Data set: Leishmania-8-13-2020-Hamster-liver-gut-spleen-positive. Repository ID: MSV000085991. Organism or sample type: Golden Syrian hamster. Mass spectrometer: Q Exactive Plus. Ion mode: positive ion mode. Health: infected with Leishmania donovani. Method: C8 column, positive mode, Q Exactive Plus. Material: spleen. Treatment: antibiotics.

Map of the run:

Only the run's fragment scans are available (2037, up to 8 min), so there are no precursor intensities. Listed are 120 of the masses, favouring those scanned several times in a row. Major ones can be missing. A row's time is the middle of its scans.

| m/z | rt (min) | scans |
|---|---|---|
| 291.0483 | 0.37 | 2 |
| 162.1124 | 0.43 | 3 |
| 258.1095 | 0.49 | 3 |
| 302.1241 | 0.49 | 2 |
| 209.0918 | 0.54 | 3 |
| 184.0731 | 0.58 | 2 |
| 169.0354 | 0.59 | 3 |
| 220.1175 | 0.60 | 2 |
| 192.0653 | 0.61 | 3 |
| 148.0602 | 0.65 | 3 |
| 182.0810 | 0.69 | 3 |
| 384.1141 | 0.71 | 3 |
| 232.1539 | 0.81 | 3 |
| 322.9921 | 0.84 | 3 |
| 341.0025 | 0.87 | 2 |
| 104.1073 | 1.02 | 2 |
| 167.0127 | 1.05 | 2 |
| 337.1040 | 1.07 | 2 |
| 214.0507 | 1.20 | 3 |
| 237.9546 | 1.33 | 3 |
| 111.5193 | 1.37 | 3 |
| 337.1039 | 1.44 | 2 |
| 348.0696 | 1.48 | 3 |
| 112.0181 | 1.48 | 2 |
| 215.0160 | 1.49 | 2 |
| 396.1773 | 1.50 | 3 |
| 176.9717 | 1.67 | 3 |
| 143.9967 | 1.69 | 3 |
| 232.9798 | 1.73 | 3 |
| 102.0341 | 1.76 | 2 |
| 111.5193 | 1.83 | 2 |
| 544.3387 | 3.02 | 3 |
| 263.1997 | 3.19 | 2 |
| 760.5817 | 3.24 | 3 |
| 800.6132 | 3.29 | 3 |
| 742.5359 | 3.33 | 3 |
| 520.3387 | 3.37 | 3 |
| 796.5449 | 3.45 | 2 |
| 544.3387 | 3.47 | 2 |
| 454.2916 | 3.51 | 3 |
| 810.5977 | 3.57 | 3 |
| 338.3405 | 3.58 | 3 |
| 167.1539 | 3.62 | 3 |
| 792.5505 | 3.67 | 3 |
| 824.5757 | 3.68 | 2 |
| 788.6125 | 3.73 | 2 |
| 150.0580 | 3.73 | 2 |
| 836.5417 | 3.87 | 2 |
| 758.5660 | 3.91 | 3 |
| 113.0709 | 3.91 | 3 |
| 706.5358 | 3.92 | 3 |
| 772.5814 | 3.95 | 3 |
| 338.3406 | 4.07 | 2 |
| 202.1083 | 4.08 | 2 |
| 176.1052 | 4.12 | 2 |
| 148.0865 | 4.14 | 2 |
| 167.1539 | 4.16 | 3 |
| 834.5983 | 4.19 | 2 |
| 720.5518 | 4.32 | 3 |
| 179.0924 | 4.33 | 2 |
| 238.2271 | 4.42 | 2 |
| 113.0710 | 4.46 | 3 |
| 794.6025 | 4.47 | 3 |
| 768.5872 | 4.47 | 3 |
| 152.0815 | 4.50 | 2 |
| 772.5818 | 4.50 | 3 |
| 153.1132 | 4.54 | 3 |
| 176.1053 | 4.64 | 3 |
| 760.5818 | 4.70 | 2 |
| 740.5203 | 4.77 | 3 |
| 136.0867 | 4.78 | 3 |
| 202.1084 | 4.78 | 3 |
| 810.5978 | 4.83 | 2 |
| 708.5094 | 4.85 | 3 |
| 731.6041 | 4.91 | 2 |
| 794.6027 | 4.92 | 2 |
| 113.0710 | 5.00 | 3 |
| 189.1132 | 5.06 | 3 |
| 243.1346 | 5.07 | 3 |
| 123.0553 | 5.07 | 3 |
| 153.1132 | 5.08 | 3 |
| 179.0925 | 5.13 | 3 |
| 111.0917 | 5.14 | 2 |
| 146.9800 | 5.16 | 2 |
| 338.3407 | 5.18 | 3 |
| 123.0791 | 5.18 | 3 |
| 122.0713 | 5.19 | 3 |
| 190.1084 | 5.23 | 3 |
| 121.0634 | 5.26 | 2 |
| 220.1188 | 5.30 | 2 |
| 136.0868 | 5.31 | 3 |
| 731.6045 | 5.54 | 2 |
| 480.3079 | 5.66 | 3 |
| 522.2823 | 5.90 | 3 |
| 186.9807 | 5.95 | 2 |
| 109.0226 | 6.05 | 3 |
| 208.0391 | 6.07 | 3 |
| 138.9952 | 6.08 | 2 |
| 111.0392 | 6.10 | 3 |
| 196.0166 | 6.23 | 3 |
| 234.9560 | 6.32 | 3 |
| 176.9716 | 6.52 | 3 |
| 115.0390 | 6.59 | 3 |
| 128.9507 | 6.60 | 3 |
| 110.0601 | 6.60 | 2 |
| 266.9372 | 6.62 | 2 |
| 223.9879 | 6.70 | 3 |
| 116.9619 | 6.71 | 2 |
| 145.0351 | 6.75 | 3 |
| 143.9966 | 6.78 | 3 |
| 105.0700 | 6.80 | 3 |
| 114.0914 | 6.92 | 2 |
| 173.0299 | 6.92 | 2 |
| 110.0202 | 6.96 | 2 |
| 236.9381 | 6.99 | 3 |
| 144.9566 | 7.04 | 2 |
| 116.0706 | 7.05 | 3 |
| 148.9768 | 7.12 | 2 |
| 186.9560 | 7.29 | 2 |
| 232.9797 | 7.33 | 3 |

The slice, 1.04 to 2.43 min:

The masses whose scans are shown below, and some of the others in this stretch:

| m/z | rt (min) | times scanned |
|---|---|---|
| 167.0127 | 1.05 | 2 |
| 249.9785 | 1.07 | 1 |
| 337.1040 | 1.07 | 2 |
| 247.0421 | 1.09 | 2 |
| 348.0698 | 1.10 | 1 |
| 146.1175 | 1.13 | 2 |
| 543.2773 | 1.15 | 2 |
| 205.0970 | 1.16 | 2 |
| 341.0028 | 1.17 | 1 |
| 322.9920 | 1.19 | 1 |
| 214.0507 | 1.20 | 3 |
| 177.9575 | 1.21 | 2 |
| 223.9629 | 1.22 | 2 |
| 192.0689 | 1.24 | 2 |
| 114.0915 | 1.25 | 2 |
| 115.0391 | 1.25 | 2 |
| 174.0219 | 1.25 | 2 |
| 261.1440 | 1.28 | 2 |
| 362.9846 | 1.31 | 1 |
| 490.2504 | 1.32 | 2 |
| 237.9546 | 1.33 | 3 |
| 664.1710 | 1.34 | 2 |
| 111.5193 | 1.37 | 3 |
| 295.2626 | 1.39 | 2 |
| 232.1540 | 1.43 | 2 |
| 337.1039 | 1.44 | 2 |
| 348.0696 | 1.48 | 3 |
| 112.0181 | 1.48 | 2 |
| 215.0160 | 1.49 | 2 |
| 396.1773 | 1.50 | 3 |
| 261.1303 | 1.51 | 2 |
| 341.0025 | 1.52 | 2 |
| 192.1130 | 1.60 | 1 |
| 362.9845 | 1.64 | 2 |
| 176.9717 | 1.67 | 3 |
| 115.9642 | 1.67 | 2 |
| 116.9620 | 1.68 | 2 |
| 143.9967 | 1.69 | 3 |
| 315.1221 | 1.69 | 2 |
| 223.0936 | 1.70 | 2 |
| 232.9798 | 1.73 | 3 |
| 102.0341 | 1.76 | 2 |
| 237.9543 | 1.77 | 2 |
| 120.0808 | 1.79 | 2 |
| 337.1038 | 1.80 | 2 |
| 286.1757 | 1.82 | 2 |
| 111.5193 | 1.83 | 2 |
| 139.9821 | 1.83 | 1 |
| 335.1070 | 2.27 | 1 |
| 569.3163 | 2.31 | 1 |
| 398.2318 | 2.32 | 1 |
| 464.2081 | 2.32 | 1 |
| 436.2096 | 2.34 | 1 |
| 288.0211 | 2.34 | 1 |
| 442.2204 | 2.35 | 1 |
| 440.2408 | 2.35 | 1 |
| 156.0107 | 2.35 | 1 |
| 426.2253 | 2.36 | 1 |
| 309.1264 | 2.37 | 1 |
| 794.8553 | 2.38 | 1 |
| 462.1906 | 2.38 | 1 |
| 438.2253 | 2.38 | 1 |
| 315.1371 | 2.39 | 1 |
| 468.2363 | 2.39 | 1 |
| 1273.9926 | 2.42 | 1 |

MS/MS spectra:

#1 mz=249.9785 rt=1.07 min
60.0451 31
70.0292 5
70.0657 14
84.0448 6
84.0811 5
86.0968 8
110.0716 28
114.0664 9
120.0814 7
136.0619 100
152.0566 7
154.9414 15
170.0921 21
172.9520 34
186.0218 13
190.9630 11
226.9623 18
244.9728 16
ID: Formula: undetermined. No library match.

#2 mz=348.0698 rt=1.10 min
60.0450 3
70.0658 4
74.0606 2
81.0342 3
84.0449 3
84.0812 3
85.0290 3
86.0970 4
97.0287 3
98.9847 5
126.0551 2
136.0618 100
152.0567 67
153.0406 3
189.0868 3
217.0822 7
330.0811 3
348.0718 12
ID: Likely 3'-AMP, Nc1ncnc2c1ncn2C1OC(CO)C(OP(=O)(O)O)C1O or a close isomer (C10H14N5O7P, [M+H]+). Likely class: Purine nucleotides.
Peaks:
98.9847: H4O4P+
136.0618: C5H6N5+
348.0718: C10H15N5O7P+ precursor
Candidates for C10H14N5O7P [M+H]+, with the chance of each:
3'-AMP, Nc1ncnc2c1ncn2C1OC(CO)C(OP(=O)(O)O)C1O (0.44)
2'-Adenylic acid, Nc1ncnc2c1ncn2C1OC(CO)C(O)C1OP(=O)(O)O (0.14)
adenosine 5'-monophosphate, Nc1ncnc2c1ncn2C1OC(COP(=O)(O)O)C(O)C1O (0.05)
not listed (0.37)

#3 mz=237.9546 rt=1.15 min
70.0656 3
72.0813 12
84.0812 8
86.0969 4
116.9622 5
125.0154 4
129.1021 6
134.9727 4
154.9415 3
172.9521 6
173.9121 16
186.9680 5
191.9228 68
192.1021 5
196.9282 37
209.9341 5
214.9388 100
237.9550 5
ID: Likely inorganic or metal-containing ion.

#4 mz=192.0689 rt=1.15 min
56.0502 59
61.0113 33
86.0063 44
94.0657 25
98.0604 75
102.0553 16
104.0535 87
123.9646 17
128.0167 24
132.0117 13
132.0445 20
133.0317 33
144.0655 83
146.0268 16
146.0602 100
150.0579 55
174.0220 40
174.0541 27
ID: N-acetyl-dl-methionine, C7H13NO3S, [M+H]+, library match (level 2). SMILES CSCCC(NC(C)=O)C(=O)O. Class: Organic acids and derivatives > Carboxylic acids and derivatives.
Peaks:
56.0502: C3H6N+
61.0113: C2H5S+
86.0063: C3H4NS+
98.0604: C5H8NO+ (loss of C2H6O2S)
102.0553: C4H8NO2+ (loss of C3H6OS)
104.0535: C4H10NS+ (loss of C3H4O3)
128.0167: C5H6NOS+
132.0117: C4H6NO2S+ (loss of C3H8O)
133.0317: C5H9O2S+ (piece *C(CCSC)C(=O)O)
144.0655: C6H10NO3+ (loss of CH4S)
146.0268: C5H8NO2S+ (loss of C2H6O)
150.0579: C5H12NO2S+ (loss of C2H2O)

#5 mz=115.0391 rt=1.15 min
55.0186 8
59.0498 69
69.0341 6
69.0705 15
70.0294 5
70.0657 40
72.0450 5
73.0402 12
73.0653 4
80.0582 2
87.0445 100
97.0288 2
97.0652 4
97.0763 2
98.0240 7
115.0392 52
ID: Neutral losses: CO to 87.0445. Low-mass fragments fit 87.0445 C4H7O2+, 73.0402 C2H5N2O+, 70.0294 C3H4NO+, 69.0341 C4H5O+, 59.0498 C3H7O+, 55.0186 C3H3O+. Formula: undetermined. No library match.

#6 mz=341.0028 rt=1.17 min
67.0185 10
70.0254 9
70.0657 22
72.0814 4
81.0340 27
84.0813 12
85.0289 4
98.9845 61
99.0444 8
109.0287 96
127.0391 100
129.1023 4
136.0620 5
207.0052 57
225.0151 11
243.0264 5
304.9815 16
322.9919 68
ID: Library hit: Fosfructose; C6H14O12P2; [M+H]+; O=P(O)(O)OCC1OC(O)(COP(=O)(O)O)C(O)C1O. A positional isomer or stereoisomer could give the same spectrum. Compound class: Organic oxygen compounds > Organooxygen compounds.
Peaks:
67.0185: C4H3O+
81.0340: C5H5O+
85.0289: C4H5O2+
98.9845: H4O4P+
99.0444: C5H7O2+
109.0287: C6H5O2+
127.0391: C6H7O3+
304.9815: C6H11O10P2+ (loss of 2 H2O)

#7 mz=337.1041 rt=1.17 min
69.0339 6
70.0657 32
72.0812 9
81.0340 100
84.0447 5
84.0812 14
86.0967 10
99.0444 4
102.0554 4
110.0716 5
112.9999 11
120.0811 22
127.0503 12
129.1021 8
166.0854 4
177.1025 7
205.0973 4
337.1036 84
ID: Low-mass fragments fit 127.0503 C5H7N2O2+, 120.0811 C8H10N+, 110.0716 C5H8N3+, 86.0967 C5H12N+, 84.0812 C5H10N+, 84.0447 C4H6NO+, 81.0340 C5H5O+, 72.0812 C4H10N+, 70.0657 C4H8N+, 69.0339 C4H5O+. Often a marker: 120.0811 (phenylalanine immonium), 70.0657 (proline immonium); isomers are possible. Formula: undetermined. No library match.

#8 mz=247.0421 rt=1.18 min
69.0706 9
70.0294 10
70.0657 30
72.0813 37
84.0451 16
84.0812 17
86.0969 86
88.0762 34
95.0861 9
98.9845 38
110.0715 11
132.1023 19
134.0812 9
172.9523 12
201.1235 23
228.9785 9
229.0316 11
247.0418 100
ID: Neutral losses: H2O to 229.0316. Formula: undetermined. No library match.

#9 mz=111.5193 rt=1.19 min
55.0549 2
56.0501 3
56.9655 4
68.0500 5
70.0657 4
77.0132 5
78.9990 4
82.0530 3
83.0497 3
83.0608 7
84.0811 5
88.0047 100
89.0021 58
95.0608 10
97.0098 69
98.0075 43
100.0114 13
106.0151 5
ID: Formula: undetermined. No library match.

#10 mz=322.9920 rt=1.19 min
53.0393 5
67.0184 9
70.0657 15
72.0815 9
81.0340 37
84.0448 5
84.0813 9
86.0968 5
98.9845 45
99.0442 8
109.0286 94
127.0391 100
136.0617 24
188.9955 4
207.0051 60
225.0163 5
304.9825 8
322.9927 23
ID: Comes out with scan 6, and the two masses fit one molecule, C6H14O12P2, as [M+H]+ there and [M+H-H2O]+ here. Going by this scan only: Low-mass fragments fit 109.0286 C6H5O2+, 99.0442 C5H7O2+, 84.0813 C5H10N+, 84.0448 C4H6NO+, 81.0340 C5H5O+, 72.0815 C4H10N+, 70.0657 C4H8N+, 67.0184 C4H3O+. Often a marker: 70.0657 (proline immonium); isomers are possible. Formula: undetermined. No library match.

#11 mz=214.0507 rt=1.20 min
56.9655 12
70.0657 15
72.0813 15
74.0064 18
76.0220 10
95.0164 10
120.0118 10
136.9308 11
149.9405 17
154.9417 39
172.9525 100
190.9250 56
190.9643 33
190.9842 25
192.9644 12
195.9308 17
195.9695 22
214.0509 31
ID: Elutes with scan 4, and the two masses fit one molecule, C7H13NO3S, as [M+H]+ there and [M+Na]+ here. That would make the ion C7H13NNaO3S+.

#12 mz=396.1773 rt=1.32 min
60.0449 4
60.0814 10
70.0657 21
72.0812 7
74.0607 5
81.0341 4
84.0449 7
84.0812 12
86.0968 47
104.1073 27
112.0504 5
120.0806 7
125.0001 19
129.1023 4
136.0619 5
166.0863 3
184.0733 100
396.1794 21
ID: Low-mass fragments fit 120.0806 C8H10N+, 104.1073 C5H14NO+, 86.0968 C5H12N+, 84.0812 C5H10N+, 84.0449 C4H6NO+, 74.0607 C3H8NO+, 72.0812 C4H10N+, 70.0657 C4H8N+, 60.0814 C3H10N+. Often a marker: 104.1073 (choline), 70.0657 (proline immonium); isomers are possible. Formula: undetermined. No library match.

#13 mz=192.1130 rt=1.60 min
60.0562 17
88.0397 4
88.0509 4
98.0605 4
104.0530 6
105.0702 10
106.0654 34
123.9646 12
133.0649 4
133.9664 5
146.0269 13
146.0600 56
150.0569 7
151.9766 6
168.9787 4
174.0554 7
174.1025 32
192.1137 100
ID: Tentative composition C10H14N3O+.
Peaks:
98.0605: C5H8NO+ (loss of C5H6N2)
105.0702: C8H9+ (loss of C2H5N3O)
106.0654: C7H8N+ (loss of C3H6N2O)
133.0649: C9H9O+ (loss of CH5N3)
146.0600: C9H8NO+ (loss of CH6N2)
174.1025: C10H12N3+ (loss of H2O)
192.1137: C10H14N3O+ precursor

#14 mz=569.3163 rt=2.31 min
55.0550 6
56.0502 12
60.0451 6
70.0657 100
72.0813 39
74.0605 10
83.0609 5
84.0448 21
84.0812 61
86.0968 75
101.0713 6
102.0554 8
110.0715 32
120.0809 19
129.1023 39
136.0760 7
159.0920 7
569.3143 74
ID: Low-mass fragments fit 159.0920 C10H11N2+, 136.0760 C8H10NO+, 120.0809 C8H10N+, 110.0715 C5H8N3+, 102.0554 C4H8NO2+, 101.0713 C4H9N2O+, 86.0968 C5H12N+, 84.0812 C5H10N+, 84.0448 C4H6NO+, 83.0609 C4H7N2+, 74.0605 C3H8NO+, 72.0813 C4H10N+, 70.0657 C4H8N+, 60.0451 C2H6NO+, 56.0502 C3H6N+, 55.0550 C4H7+. Often a marker: 120.0809 (phenylalanine immonium), 110.0715 (histidine immonium), 84.0812 (lysine or pipecolate immonium); isomers are possible. Formula candidates: C27H45N4O9+ 0.11. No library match.

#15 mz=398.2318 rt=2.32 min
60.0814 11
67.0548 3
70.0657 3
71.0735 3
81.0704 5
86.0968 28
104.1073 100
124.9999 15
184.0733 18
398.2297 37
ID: Likely the lipid LPC 9:0 (C17H36NO7P, [M+H]+).
Peaks:
60.0814: C3H10N+
81.0704: C6H9+
86.0968: C5H12N+
104.1073: C5H14NO+
124.9999: C2H6O4P+
184.0733: C5H15NO4P+
398.2297: C17H37NO7P+ precursor

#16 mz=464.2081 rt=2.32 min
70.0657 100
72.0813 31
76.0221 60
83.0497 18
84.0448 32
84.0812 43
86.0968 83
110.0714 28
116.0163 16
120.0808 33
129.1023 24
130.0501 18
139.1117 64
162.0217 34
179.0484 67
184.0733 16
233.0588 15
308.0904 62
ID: Likely 4-hydroxynonenal glutathione, CCCCCC(O)C(CC=O)SCC(NC(=O)CCC(N)C(=O)O)C(=O)NCC(=O)O or a close isomer (C19H33N3O8S, [M+H]+). Likely class: Carboxylic acids and derivatives.
Peaks:
70.0657: C4H8N+
72.0813: C4H10N+
76.0221: C2H6NS+
83.0497: C5H7O+
84.0448: C4H6NO+
84.0812: C5H10N+
86.0968: C5H12N+
110.0714: C5H8N3+
116.0163: C4H6NOS+
120.0808: C8H10N+
129.1023: C6H13N2O+
130.0501: C5H8NO3+
139.1117: C9H15O+
179.0484: C5H11N2O3S+
308.0904: C10H18N3O6S+

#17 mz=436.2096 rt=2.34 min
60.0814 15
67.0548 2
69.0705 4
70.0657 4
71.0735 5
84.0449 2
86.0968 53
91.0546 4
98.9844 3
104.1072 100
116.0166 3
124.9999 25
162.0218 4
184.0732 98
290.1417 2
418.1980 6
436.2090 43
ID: Tentative composition C19H35NO8P+.
Peaks:
60.0814: C3H10N+
70.0657: C4H8N+
86.0968: C5H12N+
91.0546: C7H7+
104.1072: C5H14NO+
124.9999: C2H6O4P+
184.0732: C5H15NO4P+
418.1980: C19H33NO7P+ (loss of H2O)
436.2090: C19H35NO8P+ precursor

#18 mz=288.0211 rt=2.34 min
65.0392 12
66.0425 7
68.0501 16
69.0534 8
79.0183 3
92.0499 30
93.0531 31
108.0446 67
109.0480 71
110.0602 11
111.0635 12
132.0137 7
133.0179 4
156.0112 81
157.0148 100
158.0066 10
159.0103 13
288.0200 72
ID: Tentative composition C10H11ClN3O3S+. This scan alone may not settle the call.
Peaks:
65.0392: C5H5+
68.0501: C4H6N+
92.0499: C6H6N+
108.0446: C6H6NO+
110.0602: C6H8NO+
156.0112: C6H6NO2S+
159.0103: C4H5N3O2S+•
288.0200: C10H11ClN3O3S+ precursor

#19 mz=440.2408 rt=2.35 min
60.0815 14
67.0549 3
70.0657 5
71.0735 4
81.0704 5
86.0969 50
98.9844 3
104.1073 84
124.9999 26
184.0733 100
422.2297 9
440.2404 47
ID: Tentatively the lipid PC 11:0 (C19H38NO8P, [M+H]+).
Peaks:
60.0815: C3H10N+
70.0657: C4H8N+
81.0704: C6H9+
86.0969: C5H12N+
104.1073: C5H14NO+
124.9999: C2H6O4P+
184.0733: C5H15NO4P+
422.2297: C19H37NO7P+ (loss of H2O)
440.2404: C19H39NO8P+ precursor

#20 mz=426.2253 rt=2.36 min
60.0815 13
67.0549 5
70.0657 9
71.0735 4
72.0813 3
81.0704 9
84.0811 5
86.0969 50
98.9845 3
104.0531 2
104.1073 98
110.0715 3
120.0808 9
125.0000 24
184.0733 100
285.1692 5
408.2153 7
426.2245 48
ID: Tentatively the lipid LPC 10:1;O (C18H36NO8P, [M+H]+).
Peaks:
60.0815: C3H10N+
67.0549: C5H7+
70.0657: C4H8N+
81.0704: C6H9+
84.0811: C5H10N+
86.0969: C5H12N+
104.1073: C5H14NO+
120.0808: C8H10N+
125.0000: C2H6O4P+
184.0733: C5H15NO4P+
285.1692: C15H25O5+
408.2153: C18H35NO7P+ (loss of H2O)
426.2245: C18H37NO8P+ precursor

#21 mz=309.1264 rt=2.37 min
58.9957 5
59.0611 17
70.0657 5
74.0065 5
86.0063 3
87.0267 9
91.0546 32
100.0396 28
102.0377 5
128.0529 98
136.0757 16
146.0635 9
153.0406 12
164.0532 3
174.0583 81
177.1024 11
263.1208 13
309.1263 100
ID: Likely benzylpenilloic acid, CC1(C)SC(CNC(=O)Cc2ccccc2)NC1C(=O)O (C15H20N2O3S, [M+H]+). Likely class: Carboxylic acids and derivatives.
Peaks:
58.9957: C2H3S+
59.0611: C2H7N2+
70.0657: C4H8N+
74.0065: C2H4NS+
87.0267: C4H7S+
91.0546: C7H7+ benzyl/tropylium
100.0396: C4H6NO2+
102.0377: C4H8NS+
128.0529: C6H10NS+
136.0757: C8H10NO+ (piece *NC(=O)Cc1ccccc1)
146.0635: C6H12NOS+
174.0583: C7H12NO2S+ (piece *CC1NC(C(=O)O)C(C)(C)S1)
177.1024: C10H13N2O+
263.1208: C14H19N2OS+ (loss of CH2O2)
309.1263: C15H21N2O3S+ precursor
Candidates for C15H20N2O3S [M+H]+, with the chance of each:
benzylpenilloic acid, CC1(C)SC(CNC(=O)Cc2ccccc2)NC1C(=O)O (0.78)
not listed (0.22)

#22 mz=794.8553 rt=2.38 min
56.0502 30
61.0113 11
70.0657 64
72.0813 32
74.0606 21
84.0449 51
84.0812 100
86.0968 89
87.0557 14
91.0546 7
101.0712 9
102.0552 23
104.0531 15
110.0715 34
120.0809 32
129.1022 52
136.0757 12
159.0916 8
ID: Low-mass fragments fit 159.0916 C10H11N2+, 120.0809 C8H10N+, 110.0715 C5H8N3+, 102.0552 C4H8NO2+, 101.0712 C4H9N2O+, 91.0546 C7H7+, 87.0557 C3H7N2O+, 86.0968 C5H12N+, 84.0812 C5H10N+, 84.0449 C4H6NO+, 74.0606 C3H8NO+, 72.0813 C4H10N+, 70.0657 C4H8N+, 56.0502 C3H6N+. Often a marker: 120.0809 (phenylalanine immonium), 110.0715 (histidine immonium), 86.0968 (leucine or isoleucine immonium); isomers are possible. Formula: undetermined. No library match.

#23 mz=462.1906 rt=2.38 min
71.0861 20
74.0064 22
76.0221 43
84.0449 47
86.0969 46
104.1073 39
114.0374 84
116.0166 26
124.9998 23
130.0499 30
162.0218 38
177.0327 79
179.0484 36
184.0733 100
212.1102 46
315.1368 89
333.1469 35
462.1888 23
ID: Low-mass fragments fit 130.0499 C5H8NO3+, 104.1073 C5H14NO+, 86.0969 C5H12N+, 84.0449 C4H6NO+, 71.0861 C5H11+. Often a marker: 104.1073 (choline), 84.0449 (glutamate or glutamine fragment); isomers are possible. Formula candidates: C19H32N3O8S+ 0.14. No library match.

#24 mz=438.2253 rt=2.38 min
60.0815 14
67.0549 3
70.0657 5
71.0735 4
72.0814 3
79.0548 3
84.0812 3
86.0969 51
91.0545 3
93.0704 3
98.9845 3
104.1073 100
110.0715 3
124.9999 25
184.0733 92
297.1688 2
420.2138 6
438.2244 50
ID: Likely formula C19H36NO8P ([M+H]+, ion C19H37NO8P+). Likely class: Glycerophospholipids.
Peaks:
60.0815: C3H10N+
70.0657: C4H8N+
86.0969: C5H12N+
104.1073: C5H14NO+
124.9999: C2H6O4P+
184.0733: C5H15NO4P+
420.2138: C19H35NO7P+ (loss of H2O)
438.2244: C19H37NO8P+ precursor

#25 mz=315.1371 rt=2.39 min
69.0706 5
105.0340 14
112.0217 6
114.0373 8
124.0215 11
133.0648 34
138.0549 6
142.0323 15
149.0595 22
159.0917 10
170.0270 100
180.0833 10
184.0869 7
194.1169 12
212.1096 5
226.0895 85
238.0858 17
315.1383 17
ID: Low-mass fragments fit 159.0917 C10H11N2+. Formula candidates: C14H23N2O4S+ 0.31. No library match.

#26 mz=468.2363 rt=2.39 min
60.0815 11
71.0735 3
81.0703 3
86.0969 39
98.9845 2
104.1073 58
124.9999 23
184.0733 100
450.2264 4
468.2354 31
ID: Tentatively the lipid LPC 12:2;O2 (C20H38NO9P, [M+H]+).
Peaks:
60.0815: C3H10N+
86.0969: C5H12N+
104.1073: C5H14NO+
124.9999: C2H6O4P+
184.0733: C5H15NO4P+
450.2264: C20H37NO8P+ (loss of H2O)
468.2354: C20H39NO9P+ precursor

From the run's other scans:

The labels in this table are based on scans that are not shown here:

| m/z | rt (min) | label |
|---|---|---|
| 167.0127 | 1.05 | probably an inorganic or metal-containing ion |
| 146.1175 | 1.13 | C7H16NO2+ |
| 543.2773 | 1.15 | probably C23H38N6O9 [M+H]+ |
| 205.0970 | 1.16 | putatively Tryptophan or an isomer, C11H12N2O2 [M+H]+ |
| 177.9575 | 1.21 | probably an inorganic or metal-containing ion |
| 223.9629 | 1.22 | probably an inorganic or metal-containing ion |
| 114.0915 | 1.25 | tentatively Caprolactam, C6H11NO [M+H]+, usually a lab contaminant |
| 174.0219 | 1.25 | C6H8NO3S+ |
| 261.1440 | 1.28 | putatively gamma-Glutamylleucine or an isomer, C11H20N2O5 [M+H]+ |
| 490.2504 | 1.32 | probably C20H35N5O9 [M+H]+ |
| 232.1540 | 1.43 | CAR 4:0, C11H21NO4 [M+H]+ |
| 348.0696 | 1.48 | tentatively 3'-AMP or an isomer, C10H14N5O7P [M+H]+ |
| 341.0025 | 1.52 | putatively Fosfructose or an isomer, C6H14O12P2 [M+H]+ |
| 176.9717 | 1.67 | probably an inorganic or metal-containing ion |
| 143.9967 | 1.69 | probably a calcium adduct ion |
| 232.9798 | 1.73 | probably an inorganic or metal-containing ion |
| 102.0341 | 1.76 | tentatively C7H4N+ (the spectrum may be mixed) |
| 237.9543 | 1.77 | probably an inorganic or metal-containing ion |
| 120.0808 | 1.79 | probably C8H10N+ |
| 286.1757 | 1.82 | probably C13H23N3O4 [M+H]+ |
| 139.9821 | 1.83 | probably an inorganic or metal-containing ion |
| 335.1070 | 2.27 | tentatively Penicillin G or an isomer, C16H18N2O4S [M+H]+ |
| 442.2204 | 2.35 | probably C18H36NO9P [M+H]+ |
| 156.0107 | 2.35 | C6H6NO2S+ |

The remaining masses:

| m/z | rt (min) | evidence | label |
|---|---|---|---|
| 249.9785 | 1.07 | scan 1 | unassigned |
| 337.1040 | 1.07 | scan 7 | unassigned |
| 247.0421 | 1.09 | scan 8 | unassigned |
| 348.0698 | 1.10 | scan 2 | likely 3'-AMP or an isomer, C10H14N5O7P [M+H]+ |
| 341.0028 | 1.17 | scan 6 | putatively Fosfructose or an isomer, C6H14O12P2 [M+H]+ |
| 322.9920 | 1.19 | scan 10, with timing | probably [M+H-H2O]+ of the molecule that gives 341.0028 (putatively Fosfructose or an isomer) |
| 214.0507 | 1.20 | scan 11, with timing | probably [M+Na]+ of the molecule that gives 192.0689 (putatively N-acetyl-dl-methionine) |
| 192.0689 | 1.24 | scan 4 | putatively N-acetyl-dl-methionine, C7H13NO3S [M+H]+ |
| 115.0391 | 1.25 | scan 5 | unassigned |
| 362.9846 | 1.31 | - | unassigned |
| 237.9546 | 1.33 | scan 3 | probably an inorganic or metal-containing ion |
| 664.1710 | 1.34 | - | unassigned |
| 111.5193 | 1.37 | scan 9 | unassigned |
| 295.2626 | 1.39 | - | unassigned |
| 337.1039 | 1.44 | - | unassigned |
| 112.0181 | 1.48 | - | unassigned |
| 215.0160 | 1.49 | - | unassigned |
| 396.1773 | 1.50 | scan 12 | unassigned |
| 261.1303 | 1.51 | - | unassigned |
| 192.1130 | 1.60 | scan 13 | tentatively C10H14N3O+ |
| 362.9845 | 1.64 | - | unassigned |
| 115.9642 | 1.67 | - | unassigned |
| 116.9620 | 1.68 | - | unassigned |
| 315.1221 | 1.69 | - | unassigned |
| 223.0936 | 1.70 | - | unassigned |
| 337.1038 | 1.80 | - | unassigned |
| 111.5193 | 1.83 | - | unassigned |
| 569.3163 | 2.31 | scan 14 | unassigned |
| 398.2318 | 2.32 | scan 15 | likely LPC 9:0, C17H36NO7P [M+H]+, often an added standard |
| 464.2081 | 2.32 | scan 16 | likely 4-hydroxynonenal glutathione or an isomer, C19H33N3O8S [M+H]+ |
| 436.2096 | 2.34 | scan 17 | tentatively C19H35NO8P+ |
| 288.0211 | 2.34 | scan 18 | tentatively C10H11ClN3O3S+ |
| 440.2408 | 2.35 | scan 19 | tentatively PC 11:0, C19H38NO8P [M+H]+ |
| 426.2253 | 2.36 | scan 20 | tentatively LPC 10:1;O, C18H36NO8P [M+H]+ |
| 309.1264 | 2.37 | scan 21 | likely benzylpenilloic acid, C15H20N2O3S [M+H]+ |
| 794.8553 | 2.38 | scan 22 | unassigned |
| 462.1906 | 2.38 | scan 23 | unassigned |
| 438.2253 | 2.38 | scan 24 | probably C19H36NO8P [M+H]+ |
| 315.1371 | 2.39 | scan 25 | unassigned |
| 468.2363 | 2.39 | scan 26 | tentatively LPC 12:2;O2, C20H38NO9P [M+H]+ |
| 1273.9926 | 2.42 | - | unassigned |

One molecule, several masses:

- At 1.17 min, 2 masses probably come from one molecule, putatively Fosfructose or an isomer (C6H14O12P2): 341.0028 [M+H]+ and 322.9920 [M+H-H2O]+.
- At 1.24 min, 2 masses probably come from one molecule, putatively N-acetyl-dl-methionine (C7H13NO3S): 192.0689 [M+H]+ and 214.0507 [M+Na]+.